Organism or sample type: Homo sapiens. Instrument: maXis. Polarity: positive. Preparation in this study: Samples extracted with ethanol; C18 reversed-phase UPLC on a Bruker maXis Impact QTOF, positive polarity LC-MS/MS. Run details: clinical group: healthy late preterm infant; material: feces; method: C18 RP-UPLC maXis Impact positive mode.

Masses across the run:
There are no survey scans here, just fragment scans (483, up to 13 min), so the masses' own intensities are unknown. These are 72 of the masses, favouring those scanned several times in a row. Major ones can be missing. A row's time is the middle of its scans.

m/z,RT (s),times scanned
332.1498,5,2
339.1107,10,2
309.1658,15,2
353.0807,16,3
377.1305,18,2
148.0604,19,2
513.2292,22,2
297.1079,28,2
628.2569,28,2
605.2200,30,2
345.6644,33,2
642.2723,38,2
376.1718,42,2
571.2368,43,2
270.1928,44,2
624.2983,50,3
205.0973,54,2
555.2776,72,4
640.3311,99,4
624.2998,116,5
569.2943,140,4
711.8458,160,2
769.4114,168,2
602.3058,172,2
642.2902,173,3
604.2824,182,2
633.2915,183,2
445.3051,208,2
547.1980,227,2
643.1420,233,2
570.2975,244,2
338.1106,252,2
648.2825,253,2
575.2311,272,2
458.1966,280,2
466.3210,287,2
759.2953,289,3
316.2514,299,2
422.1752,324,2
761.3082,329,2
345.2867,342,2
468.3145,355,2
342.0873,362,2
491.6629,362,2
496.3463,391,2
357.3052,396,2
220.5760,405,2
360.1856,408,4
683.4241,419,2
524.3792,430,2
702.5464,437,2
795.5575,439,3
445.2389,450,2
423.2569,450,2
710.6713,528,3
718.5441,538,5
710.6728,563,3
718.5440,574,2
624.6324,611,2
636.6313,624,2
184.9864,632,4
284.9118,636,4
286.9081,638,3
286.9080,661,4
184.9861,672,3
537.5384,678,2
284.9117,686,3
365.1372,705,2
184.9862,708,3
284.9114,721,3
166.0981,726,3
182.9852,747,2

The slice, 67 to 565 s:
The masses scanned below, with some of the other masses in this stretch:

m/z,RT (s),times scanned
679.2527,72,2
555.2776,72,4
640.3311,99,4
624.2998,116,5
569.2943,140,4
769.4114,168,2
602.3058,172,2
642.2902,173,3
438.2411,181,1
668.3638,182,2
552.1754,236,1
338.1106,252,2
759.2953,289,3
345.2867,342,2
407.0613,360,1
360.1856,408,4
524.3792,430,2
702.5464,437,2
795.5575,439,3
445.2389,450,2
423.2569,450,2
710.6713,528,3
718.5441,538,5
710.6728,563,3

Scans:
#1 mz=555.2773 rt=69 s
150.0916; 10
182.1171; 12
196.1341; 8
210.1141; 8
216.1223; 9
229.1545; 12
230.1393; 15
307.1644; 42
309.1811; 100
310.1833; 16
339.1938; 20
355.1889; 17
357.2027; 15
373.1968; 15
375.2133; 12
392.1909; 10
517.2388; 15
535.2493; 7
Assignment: Precursor loses C6H12O6 to 375.2133.

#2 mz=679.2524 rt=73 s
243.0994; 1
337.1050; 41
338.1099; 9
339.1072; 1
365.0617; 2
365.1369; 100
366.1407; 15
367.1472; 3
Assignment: Candidate ion formulas, none certain: C40H39O10+, score 0.16.

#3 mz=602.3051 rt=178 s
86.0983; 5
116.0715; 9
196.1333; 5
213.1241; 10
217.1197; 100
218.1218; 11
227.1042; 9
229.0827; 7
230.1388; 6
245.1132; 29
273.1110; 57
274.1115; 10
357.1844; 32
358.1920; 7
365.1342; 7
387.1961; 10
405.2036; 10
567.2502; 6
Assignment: Likely formula C26H43N5O11 ([M+H]+, ion C26H44N5O11+). This scan alone may not settle the call.
Fragment ions:
- 405.2036 C21H29N2O6+
- 387.1961 C14H31N2O10+
- 358.1920 C11H28N5O8+
- 357.1844 C13H29N2O9+
- 245.1132 C10H17N2O5+
- 229.0827 C9H13N2O5+
- 227.1042 C10H15N2O4+
- 217.1197 C9H17N2O4+
- 213.1241 C10H17N2O3+
- 196.1333 C11H18NO2+
- 116.0715 C5H10NO2+
- 86.0983 C5H12N+

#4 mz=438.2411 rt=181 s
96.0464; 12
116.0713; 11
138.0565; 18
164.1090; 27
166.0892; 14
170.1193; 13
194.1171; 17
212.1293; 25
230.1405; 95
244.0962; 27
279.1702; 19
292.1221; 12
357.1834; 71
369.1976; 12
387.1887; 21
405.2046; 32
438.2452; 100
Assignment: Tentative composition C25H32N3O4+.
Fragment ions:
- 279.1702 C15H23N2O3+
- 244.0962 C14H14NO3+
- 230.1405 C11H20NO4+
- 212.1293 C11H18NO3+
- 194.1171 C11H16NO2+
- 170.1193 C9H16NO2+
- 164.1090 C10H14NO+
- 138.0565 C7H8NO2+
- 116.0713 C5H10NO2+
- 96.0464 C5H6NO+

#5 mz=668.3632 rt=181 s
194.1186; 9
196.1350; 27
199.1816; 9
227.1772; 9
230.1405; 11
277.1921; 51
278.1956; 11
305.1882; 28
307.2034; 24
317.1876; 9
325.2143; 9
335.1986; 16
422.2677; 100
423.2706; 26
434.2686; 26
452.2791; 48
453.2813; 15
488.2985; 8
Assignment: Candidate ion formulas, none certain: C34H54NO12+, score 0.51; C41H50NO7+, score 0.37. If C34H54NO12+: peaks explained: 488.2985 C28H42NO6+, 335.1986 C23H27O2+, 325.2143 C22H29O2+, 317.1876 C23H25O+, 307.2034 C22H27O+, 305.1882 C22H25O+, 230.1405 C11H20NO4+, 227.1772 C17H23+, 196.1350 C11H18NO2+, 194.1186 C11H16NO2+.

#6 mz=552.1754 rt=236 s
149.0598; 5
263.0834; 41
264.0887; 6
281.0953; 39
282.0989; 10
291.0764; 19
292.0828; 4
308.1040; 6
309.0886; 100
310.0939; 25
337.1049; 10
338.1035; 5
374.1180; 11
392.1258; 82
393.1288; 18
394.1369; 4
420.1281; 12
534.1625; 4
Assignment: Candidate ion formulas, none certain: C25H30NO13+, score 0.66; C31H26N3O7+, score 0.10. If C25H30NO13+: peaks explained: 420.1281 C20H22NO9+, 338.1035 C19H16NO5+, 337.1049 C20H17O5+, 309.0886 C22H13O2+, 281.0953 C21H13O+, 263.0834 C21H11+, 149.0598 C9H9O2+.

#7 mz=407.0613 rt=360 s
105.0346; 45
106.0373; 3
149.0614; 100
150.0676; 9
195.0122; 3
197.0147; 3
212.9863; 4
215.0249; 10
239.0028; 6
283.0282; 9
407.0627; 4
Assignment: Candidate ion formulas, none certain: C12H16N4O10P+, score 0.24.

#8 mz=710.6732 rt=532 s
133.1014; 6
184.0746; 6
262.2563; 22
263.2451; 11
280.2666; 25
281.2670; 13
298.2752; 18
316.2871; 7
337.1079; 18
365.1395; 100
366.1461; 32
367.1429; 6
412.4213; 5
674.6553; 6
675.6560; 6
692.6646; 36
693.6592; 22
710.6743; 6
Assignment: Ion formula C44H88NO5+; adduct and structure open.

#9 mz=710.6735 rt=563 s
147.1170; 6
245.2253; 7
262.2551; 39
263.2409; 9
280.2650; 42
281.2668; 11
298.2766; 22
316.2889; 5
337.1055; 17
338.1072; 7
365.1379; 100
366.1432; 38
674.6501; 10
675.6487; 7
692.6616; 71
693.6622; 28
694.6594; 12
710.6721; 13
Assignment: Ion formula C44H88NO5+; adduct and structure open. Class: Sphingolipids.
Fragment ions:
- 710.6721 C44H88NO5+ (precursor)
- 692.6616 C44H86NO4+ loss of H2O
- 674.6501 C44H84NO3+ loss of 2 H2O
- 316.2889 C18H38NO3+
- 298.2766 C18H36NO2+
- 280.2650 C18H34NO+
- 262.2551 C18H32N+
- 245.2253 C18H29+
- 147.1170 C11H15+

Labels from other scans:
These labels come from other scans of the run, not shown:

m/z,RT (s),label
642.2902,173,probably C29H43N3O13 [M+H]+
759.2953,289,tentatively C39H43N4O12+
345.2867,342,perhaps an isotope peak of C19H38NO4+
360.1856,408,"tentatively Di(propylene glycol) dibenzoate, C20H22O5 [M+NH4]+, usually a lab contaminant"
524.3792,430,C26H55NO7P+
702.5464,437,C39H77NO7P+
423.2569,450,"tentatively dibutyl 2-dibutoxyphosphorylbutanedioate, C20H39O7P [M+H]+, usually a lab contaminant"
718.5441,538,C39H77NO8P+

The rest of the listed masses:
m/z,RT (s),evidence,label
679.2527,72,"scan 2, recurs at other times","no label (perhaps background, or a peak's tail)"
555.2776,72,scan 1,no label
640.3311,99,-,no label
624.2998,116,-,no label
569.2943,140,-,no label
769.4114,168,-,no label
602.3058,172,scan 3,probably C26H43N5O11 [M+H]+
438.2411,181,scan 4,tentatively C25H32N3O4+
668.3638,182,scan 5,no label
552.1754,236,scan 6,no label
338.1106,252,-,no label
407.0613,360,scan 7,no label
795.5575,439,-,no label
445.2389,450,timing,"probably [M+Na]+ of the molecule that gives 423.2569 (tentatively dibutyl 2-dibutoxyphosphorylbutanedioate), usually a lab contaminant"
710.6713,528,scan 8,probably C44H88NO5+
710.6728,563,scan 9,C44H88NO5+

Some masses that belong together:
- At 450 s, 2 masses probably come from one molecule, tentatively dibutyl 2-dibutoxyphosphorylbutanedioate (C20H39O7P), usually a lab contaminant: 423.2569 [M+H]+ and 445.2389 [M+Na]+.